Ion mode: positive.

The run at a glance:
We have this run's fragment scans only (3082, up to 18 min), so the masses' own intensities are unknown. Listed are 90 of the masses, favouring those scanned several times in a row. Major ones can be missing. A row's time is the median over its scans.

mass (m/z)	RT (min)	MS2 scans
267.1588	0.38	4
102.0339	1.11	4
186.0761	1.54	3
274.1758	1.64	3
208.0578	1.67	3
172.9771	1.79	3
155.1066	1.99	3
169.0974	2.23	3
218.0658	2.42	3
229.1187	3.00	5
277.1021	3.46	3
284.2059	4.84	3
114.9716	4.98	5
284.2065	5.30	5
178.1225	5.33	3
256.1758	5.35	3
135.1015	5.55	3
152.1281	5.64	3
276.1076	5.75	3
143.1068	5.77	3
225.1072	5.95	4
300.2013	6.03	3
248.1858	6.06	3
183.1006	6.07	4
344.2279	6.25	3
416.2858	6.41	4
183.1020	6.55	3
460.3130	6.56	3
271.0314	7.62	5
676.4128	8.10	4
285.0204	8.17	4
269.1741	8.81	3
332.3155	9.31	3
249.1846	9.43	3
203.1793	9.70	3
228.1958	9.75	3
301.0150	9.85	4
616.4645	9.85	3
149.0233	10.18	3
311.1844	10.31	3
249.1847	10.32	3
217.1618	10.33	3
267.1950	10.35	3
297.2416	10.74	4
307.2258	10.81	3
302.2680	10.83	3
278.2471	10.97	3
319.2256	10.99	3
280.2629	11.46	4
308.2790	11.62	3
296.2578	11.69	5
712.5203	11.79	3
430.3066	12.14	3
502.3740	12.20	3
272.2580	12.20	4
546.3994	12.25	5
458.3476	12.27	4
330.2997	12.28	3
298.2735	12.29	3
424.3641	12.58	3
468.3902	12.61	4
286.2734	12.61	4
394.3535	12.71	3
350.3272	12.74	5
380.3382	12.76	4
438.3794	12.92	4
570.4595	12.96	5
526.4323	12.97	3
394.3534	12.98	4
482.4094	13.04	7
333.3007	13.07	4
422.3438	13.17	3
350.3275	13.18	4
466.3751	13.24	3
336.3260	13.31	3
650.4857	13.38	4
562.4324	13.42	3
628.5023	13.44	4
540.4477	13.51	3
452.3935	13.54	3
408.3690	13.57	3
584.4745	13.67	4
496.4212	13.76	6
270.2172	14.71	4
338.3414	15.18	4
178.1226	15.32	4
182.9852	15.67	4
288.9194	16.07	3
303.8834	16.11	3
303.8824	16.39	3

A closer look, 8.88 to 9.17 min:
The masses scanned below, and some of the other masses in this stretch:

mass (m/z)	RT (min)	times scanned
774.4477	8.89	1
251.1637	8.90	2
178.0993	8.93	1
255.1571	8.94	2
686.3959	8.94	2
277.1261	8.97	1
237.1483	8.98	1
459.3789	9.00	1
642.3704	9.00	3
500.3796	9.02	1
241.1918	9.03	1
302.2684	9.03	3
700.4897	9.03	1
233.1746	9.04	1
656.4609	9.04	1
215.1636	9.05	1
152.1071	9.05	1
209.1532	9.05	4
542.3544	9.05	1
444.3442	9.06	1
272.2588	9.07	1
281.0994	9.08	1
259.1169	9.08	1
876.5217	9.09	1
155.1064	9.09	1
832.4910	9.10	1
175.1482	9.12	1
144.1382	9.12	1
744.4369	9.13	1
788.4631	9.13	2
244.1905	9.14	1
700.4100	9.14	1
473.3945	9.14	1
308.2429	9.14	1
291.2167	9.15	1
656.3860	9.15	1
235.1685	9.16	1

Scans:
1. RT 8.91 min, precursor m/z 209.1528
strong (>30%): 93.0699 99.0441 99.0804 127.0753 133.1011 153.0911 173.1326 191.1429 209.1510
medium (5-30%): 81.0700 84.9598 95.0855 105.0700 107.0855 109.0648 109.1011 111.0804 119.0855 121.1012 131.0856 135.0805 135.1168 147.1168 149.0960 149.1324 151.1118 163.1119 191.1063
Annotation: Ion formula C13H21O2+; adduct and structure open.
Assigned peaks:
- m/z 81.0700 C6H9+ (loss of C7H12O2)
- m/z 93.0699 C7H9+ (loss of C6H12O2)
- m/z 95.0855 C7H11+ (loss of C6H10O2)
- m/z 99.0441 C5H7O2+ (loss of C8H14)
- m/z 99.0804 C6H11O+ (loss of C7H10O)
- m/z 105.0700 C8H9+ (loss of C5H12O2)
- m/z 107.0855 C8H11+ (loss of C5H10O2)
- m/z 109.0648 C7H9O+ (loss of C6H12O)
- m/z 109.1011 C8H13+ (loss of C5H8O2)
- m/z 111.0804 C7H11O+ (loss of C6H10O)
- m/z 119.0855 C9H11+ (loss of C4H10O2)
- m/z 121.1012 C9H13+ (loss of C4H8O2)
- m/z 127.0753 C7H11O2+ (loss of C6H10)
- m/z 131.0856 C10H11+
- m/z 133.1011 C10H13+ (loss of C3H8O2)
- m/z 135.0805 C9H11O+ (loss of C4H10O)
- m/z 135.1168 C10H15+ (loss of C3H6O2)
- m/z 147.1168 C11H15+ (loss of C2H6O2)
- m/z 149.0960 C10H13O+ (loss of C3H8O)
- m/z 149.1324 C11H17+ (loss of C2H4O2)
- m/z 151.1118 C10H15O+ (loss of C3H6O)
- m/z 153.0911 C9H13O2+ (loss of C4H8)
- m/z 163.1119 C11H15O+ (loss of C2H6O)
- m/z 173.1326 C13H17+ (loss of 2 H2O)
- m/z 191.1429 C13H19O+ (loss of H2O)

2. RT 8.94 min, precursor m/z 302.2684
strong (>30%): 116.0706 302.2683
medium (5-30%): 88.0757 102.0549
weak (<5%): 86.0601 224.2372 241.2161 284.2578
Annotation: C17H36NO3+; most likely C17H35NO3 as [M+H]+. No structure assigned.
Assigned peaks:
- m/z 86.0601 C4H8NO+
- m/z 88.0757 C4H10NO+
- m/z 102.0549 C4H8NO2+
- m/z 116.0706 C5H10NO2+ (loss of C12H26O)
- m/z 224.2372 C15H30N+ (loss of C2H6O3)
- m/z 241.2161 C15H29O2+ (loss of C2H7NO)
- m/z 284.2578 C17H34NO2+ (loss of H2O)
- m/z 302.2683 C17H36NO3+ precursor
Possible structures for C17H35NO3 [M+H]+ (probability):
- CCCCCCCCCCCCCNC(C(=O)O)C(C)O (0.16)
- N,N-bis(2-hydroxyethyl)tridecanamide, CCCCCCCCCCCCC(=O)N(CCO)CCO (0.06)
- not listed (0.78)

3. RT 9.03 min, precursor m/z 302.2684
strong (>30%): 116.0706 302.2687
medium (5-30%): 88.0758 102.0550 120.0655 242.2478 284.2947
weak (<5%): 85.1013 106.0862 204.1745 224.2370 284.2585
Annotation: Likely CCCCCCCCCCCCCNC(C(=O)O)C(C)O or a close isomer (C17H35NO3, [M+H]+).
Assigned peaks:
- m/z 85.1013 C6H13+
- m/z 88.0758 C4H10NO+
- m/z 102.0550 C4H8NO2+
- m/z 106.0862 C4H12NO2+ (loss of C13H24O)
- m/z 116.0706 C5H10NO2+ (loss of C12H26O)
- m/z 120.0655 C4H10NO3+ (loss of C13H26)
- m/z 204.1745 C14H22N+
- m/z 224.2370 C15H30N+ (loss of C2H6O3)
- m/z 242.2478 C15H32NO+ (loss of C2H4O2)
- m/z 284.2585 C17H34NO2+ (loss of H2O)
- m/z 302.2687 C17H36NO3+ precursor

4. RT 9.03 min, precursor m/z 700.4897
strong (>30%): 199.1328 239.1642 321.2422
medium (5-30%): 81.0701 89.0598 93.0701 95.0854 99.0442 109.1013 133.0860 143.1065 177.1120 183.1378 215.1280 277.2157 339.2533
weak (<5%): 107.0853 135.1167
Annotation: Tentative formulas, best first: C38H71NO8P+, score 0.60. Top candidate: [M+H]+ of C38H70NO8P. Under C38H71NO8P+: fragment formulas: 339.2533 C20H35O4+, 321.2422 C20H33O3+, 277.2157 C18H29O2+, 239.1642 C14H23O3+, 215.1280 C11H19O4+, 199.1328 C11H19O3+, 183.1378 C11H19O2+, 143.1065 C8H15O2+, 135.1167 C10H15+, 109.1013 C8H13+, 107.0853 C8H11+, 99.0442 C5H7O2+, 95.0854 C7H11+, 93.0701 C7H9+, 81.0701 C6H9+.

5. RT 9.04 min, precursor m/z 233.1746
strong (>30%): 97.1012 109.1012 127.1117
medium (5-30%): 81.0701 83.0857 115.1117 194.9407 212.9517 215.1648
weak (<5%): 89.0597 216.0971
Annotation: C12H25O4+; most likely C12H24O4 as [M+H]+. No structure assigned.
Assigned peaks:
- m/z 81.0701 C6H9+
- m/z 83.0857 C6H11+ (loss of C6H14O4)
- m/z 89.0597 C4H9O2+ (loss of C8H16O2)
- m/z 97.1012 C7H13+ (loss of C5H12O4)
- m/z 109.1012 C8H13+
- m/z 115.1117 C7H15O+ (loss of C5H10O3)
- m/z 127.1117 C8H15O+ (loss of C4H10O3)
- m/z 215.1648 C12H23O3+ (loss of H2O)

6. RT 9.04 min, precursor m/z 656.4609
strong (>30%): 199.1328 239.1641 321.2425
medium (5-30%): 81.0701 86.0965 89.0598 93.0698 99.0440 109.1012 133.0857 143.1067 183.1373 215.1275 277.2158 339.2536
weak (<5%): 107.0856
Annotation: Fragments with one fitting formula: 109.1012 C8H13+, 93.0698 C7H9+, 89.0598 C4H9O2+, 86.0965 C5H12N+, 81.0701 C6H9+. Possible markers: 89.0598 (polyethylene glycol unit).

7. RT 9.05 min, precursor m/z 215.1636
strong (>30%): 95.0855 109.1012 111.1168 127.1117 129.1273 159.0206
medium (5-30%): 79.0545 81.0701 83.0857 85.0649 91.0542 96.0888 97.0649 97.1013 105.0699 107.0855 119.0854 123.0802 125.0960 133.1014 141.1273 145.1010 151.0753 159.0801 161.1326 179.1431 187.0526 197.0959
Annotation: Appears at about the same time as scan 5, and together they fit one molecule, C12H24O4, as [M+H]+ there and [M+H-H2O]+ here. The ion is then C12H23O3+.
Assigned peaks:
- m/z 79.0545 C6H7+
- m/z 81.0701 C6H9+ (loss of C6H14O3)
- m/z 83.0857 C6H11+ (loss of C6H12O3)
- m/z 85.0649 C5H9O+ (loss of C7H14O2)
- m/z 91.0542 C7H7+
- m/z 95.0855 C7H11+ (loss of C5H12O3)
- m/z 97.0649 C6H9O+ (loss of C6H14O2)
- m/z 97.1013 C7H13+ (loss of C5H10O3)
- m/z 105.0699 C8H9+
- m/z 107.0855 C8H11+
- m/z 109.1012 C8H13+ (loss of C4H10O3)
- m/z 111.1168 C8H15+ (loss of C4H8O3)
- m/z 119.0854 C9H11+
- m/z 125.0960 C8H13O+ (loss of C4H10O2)
- m/z 127.1117 C8H15O+ (loss of C4H8O2)
- m/z 129.1273 C8H17O+ (loss of C4H6O2)
- m/z 133.1014 C10H13+
- m/z 141.1273 C9H17O+ (loss of C3H6O2)
- m/z 145.1010 C11H13+
- m/z 161.1326 C12H17+ (loss of 3 H2O)
- m/z 179.1431 C12H19O+ (loss of 2 H2O)

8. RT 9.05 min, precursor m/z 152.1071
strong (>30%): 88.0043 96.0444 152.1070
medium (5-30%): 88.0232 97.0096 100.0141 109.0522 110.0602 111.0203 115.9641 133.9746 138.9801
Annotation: C9H14NO+; most likely C9H13NO as [M+H]+. No structure assigned.
Assigned peaks:
- m/z 96.0444 C5H6NO+ (loss of C4H8)
- m/z 110.0602 C6H8NO+ (loss of C3H6)
- m/z 152.1070 C9H14NO+ precursor

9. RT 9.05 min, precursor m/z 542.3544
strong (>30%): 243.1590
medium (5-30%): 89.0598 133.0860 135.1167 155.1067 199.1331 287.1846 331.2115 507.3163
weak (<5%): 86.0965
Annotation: C25H52NO11+; most likely C25H48O11 as [M+NH4]+. No structure assigned.
Assigned peaks:
- m/z 89.0598 C4H9O2+
- m/z 133.0860 C6H13O3+
- m/z 135.1167 C10H15+
- m/z 155.1067 C9H15O2+
- m/z 199.1331 C11H19O3+
- m/z 243.1590 C13H23O4+
- m/z 287.1846 C15H27O5+
- m/z 507.3163 C25H47O10+ (loss of H2O + NH3)
Possible structures for C25H48O11 [M+NH4]+ (probability):
- O=C(O)CCCCCCCCCC(=O)OCCOCCOCCOCCOCCOCCOCCO (in silico) (0.16)
- not listed (0.84)

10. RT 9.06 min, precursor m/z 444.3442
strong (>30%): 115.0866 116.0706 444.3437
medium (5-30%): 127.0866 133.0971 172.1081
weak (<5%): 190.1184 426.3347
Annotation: C23H46N3O5+; most likely C23H45N3O5 as [M+H]+. No structure assigned. Class: Carboxylic acids and derivatives.
Assigned peaks:
- m/z 115.0866 C5H11N2O+
- m/z 116.0706 C5H10NO2+
- m/z 127.0866 C6H11N2O+
- m/z 133.0971 C5H13N2O2+
- m/z 172.1081 C7H14N3O2+
- m/z 190.1184 C7H16N3O3+
- m/z 426.3347 C23H44N3O4+ (loss of H2O)
- m/z 444.3437 C23H46N3O5+ precursor
Possible structures for C23H45N3O5 [M+H]+ (probability):
- CCCCCCCCCCCCCC(O)CC(=O)NCC(=O)NC(CCCN)C(=O)O (in silico) (0.21)
- not listed (0.79)

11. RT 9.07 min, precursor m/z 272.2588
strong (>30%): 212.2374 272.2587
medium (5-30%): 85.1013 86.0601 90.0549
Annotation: C16H34NO2+; most likely C16H33NO2 as [M+H]+. No structure assigned. Class: Carboxylic acids and derivatives.
Assigned peaks:
- m/z 85.1013 C6H13+ (loss of C10H21NO2)
- m/z 86.0601 C4H8NO+ (loss of C12H26O)
- m/z 90.0549 C3H8NO2+ (loss of C13H26)
- m/z 212.2374 C14H30N+ (loss of C2H4O2)
- m/z 272.2587 C16H34NO2+ precursor
Possible structures for C16H33NO2 [M+H]+ (probability):
- 3-(tridecylamino)propanoic acid, CCCCCCCCCCCCCNCCC(=O)O (0.19)
- not listed (0.81)

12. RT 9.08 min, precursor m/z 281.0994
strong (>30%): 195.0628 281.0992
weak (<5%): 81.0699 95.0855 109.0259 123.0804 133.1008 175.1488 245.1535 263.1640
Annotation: C12H18NaO6+; most likely C12H18O6 as [M+Na]+. No structure assigned.
Assigned peaks:
- m/z 81.0699 C6H9+
- m/z 95.0855 C7H11+ (loss of C5H7NaO6)
- m/z 109.0259 C4H6NaO2+ (loss of C8H12O4)
- m/z 123.0804 C8H11O+ (loss of C4H7NaO5)
- m/z 133.1008 C10H13+ (loss of C2H5NaO6)
- m/z 195.0628 C8H12NaO4+ (loss of C4H6O2)
- m/z 281.0992 C12H18NaO6+ precursor
Possible structures for C12H18O6 [M+Na]+ (probability):
- 4,8,12-trimethyl-1,5,9-trioxacyclododecane-2,6,10-trione, CC1CC(=O)OC(C)CC(=O)OC(C)CC(=O)O1 (0.24)
- 3,8,12-trimethyl-1,5,9-trioxacyclododecane-2,6,10-trione, CC1CC(=O)OCC(C)C(=O)OC(C)CC(=O)O1 (0.06)
- not listed (0.70)

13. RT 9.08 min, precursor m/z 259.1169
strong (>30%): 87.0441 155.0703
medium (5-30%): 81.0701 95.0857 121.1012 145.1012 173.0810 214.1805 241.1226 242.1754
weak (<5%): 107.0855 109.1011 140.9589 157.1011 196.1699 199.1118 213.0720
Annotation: Comes out with scan 12, and the two masses fit one molecule, C12H18O6, as [M+Na]+ there and [M+H]+ here. The ion is then C12H19O6+.
Assigned peaks:
- m/z 81.0701 C6H9+ (loss of C6H10O6)
- m/z 87.0441 C4H7O2+ (loss of C8H12O4)
- m/z 95.0857 C7H11+ (loss of C5H8O6)
- m/z 107.0855 C8H11+ (loss of C4H8O6)
- m/z 109.1011 C8H13+ (loss of C4H6O6)
- m/z 121.1012 C9H13+ (loss of C3H6O6)
- m/z 145.1012 C11H13+
- m/z 155.0703 C8H11O3+ (loss of C4H8O3)
- m/z 173.0810 C8H13O4+ (loss of C4H6O2)

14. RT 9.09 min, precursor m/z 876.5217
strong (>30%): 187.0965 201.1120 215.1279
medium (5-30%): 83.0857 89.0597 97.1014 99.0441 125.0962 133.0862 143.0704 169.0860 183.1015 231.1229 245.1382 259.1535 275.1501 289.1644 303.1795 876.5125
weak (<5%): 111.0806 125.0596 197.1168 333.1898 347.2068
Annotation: Fragments with one fitting formula: 143.0704 C7H11O3+, 133.0862 C6H13O3+, 125.0962 C8H13O+, 97.1014 C7H13+, 89.0597 C4H9O2+, 83.0857 C6H11+.

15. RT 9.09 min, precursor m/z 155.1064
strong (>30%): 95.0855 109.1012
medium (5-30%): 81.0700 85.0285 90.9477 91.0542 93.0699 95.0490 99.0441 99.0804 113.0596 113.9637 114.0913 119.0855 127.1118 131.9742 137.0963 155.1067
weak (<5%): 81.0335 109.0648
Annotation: C9H15O2+; most likely C9H14O2 as [M+H]+. No structure assigned.
Assigned peaks:
- m/z 81.0335 C5H5O+ (loss of C4H10O)
- m/z 81.0700 C6H9+ (loss of C3H6O2)
- m/z 85.0285 C4H5O2+ (loss of C5H10)
- m/z 91.0542 C7H7+
- m/z 93.0699 C7H9+ (loss of C2H6O2)
- m/z 95.0490 C6H7O+ (loss of C3H8O)
- m/z 95.0855 C7H11+ (loss of C2H4O2)
- m/z 99.0441 C5H7O2+ (loss of C4H8)
- m/z 99.0804 C6H11O+ (loss of C3H4O)
- m/z 109.0648 C7H9O+ (loss of C2H6O)
- m/z 109.1012 C8H13+ (loss of CH2O2)
- m/z 113.0596 C6H9O2+ (loss of C3H6)
- m/z 119.0855 C9H11+ (loss of 2 H2O)
- m/z 127.1118 C8H15O+ (loss of CO)
- m/z 137.0963 C9H13O+ (loss of H2O)
- m/z 155.1067 C9H15O2+ precursor
Possible structures for C9H14O2 [M+H]+ (probability):
- 5-pent-1-enyloxolan-2-one, CCCC=CC1CCC(=O)O1 (0.07)
- 5-(3-methylbut-1-enyl)oxolan-2-one, CC(C)C=CC1CCC(=O)O1 (0.04)
- not listed (0.89)

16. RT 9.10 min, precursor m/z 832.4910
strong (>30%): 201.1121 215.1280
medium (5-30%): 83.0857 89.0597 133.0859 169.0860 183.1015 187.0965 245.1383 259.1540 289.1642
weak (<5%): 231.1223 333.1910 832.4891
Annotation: Fragments with one fitting formula: 89.0597 C4H9O2+, 83.0857 C6H11+.

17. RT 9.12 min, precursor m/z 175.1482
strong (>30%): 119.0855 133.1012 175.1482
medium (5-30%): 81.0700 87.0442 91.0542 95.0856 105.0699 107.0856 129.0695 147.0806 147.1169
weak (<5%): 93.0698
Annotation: Ion formula C13H19+; adduct and structure open.
Assigned peaks:
- m/z 81.0700 C6H9+ (loss of C7H10)
- m/z 91.0542 C7H7+ (loss of C6H12)
- m/z 93.0698 C7H9+ (loss of C6H10)
- m/z 95.0856 C7H11+ (loss of C6H8)
- m/z 105.0699 C8H9+ (loss of C5H10)
- m/z 107.0856 C8H11+ (loss of C5H8)
- m/z 119.0855 C9H11+ (loss of C4H8)
- m/z 133.1012 C10H13+ (loss of C3H6)
- m/z 147.1169 C11H15+ (loss of C2H4)
- m/z 175.1482 C13H19+ precursor
Possible structures for C13H20O [M+H-H2O]+ (probability):
- 2,5,5-trimethyl-1,3,6,7-tetrahydronaphthalen-2-ol, CC1(O)CC=C2C(=CCCC2(C)C)C1 (0.12)
- CC1=CC2=CC(O)CC(C)(C)C2CC1 (in silico) (0.03)
- not listed (0.85)

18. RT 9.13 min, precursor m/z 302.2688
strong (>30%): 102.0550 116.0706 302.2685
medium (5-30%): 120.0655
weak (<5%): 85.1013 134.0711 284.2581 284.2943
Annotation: [M+H]+ of C17H35NO3; a weak lead is CCCCCCCCCCCCCNC(C(=O)O)C(C)O or something close to it. Class: Carboxylic acids and derivatives.
Assigned peaks:
- m/z 85.1013 C6H13+
- m/z 102.0550 C4H8NO2+
- m/z 116.0706 C5H10NO2+ (loss of C12H26O)
- m/z 120.0655 C4H10NO3+ (loss of C13H26)
- m/z 284.2581 C17H34NO2+ (loss of H2O)
- m/z 302.2685 C17H36NO3+ precursor

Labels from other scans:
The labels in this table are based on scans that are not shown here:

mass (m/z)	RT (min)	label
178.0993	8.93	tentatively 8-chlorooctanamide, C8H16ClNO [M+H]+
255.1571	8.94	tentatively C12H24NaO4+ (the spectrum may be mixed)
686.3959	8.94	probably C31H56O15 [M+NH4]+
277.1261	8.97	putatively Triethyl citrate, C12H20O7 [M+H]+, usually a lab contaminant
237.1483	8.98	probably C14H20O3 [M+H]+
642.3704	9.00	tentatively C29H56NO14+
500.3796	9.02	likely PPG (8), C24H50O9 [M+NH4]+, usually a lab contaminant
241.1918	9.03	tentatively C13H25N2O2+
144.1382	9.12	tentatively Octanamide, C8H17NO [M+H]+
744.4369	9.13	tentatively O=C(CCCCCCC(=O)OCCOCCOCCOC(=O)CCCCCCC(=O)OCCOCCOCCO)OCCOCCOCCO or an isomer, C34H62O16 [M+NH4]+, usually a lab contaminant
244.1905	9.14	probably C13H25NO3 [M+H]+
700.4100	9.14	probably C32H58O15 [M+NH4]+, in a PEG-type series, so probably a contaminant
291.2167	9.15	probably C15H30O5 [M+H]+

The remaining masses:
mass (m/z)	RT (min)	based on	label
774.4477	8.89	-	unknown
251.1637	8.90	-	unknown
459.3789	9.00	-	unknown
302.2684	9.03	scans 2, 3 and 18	likely CCCCCCCCCCCCCNC(C(=O)O)C(C)O or an isomer, C17H35NO3 [M+H]+
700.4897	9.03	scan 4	unknown
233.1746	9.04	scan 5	probably C12H24O4 [M+H]+
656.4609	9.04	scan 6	unknown
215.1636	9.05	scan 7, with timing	probably [M+H-H2O]+ of the molecule that gives 233.1746 (C12H24O4)
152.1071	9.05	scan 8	probably C9H13NO [M+H]+
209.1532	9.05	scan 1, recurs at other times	C13H21O2+ (perhaps background, or a peak's tail)
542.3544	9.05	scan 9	probably C25H48O11 [M+NH4]+
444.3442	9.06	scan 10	probably C23H45N3O5 [M+H]+
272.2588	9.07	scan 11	probably C16H33NO2 [M+H]+
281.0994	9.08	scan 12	probably C12H18O6 [M+Na]+
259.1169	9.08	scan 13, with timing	probably [M+H]+ of the molecule that gives 281.0994 (C12H18O6)
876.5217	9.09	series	likely a PEG-type polymer or detergent, in a series 44.026 Da apart in neutral mass
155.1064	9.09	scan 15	probably C9H14O2 [M+H]+
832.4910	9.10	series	likely a PEG-type polymer or detergent, in a series 44.026 Da apart in neutral mass
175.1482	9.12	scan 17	C13H19+
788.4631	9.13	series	likely a PEG-type polymer or detergent, in a series 44.026 Da apart in neutral mass
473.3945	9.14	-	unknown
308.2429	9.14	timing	probably [M+NH4]+ of the molecule that gives 291.2167 (C15H30O5)
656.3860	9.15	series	likely a PEG-type polymer or detergent, in a series 44.026 Da apart in neutral mass
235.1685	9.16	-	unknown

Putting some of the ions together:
- At 9.04 min, 2 masses probably come from one molecule, C12H24O4: 233.1746 [M+H]+ and 215.1636 [M+H-H2O]+.
- At 9.08 min, 2 masses probably come from one molecule, C12H18O6: 281.0994 [M+Na]+ and 259.1169 [M+H]+.
- At 9.15 min, 2 masses probably come from one molecule, C15H30O5: 291.2167 [M+H]+ and 308.2429 [M+NH4]+.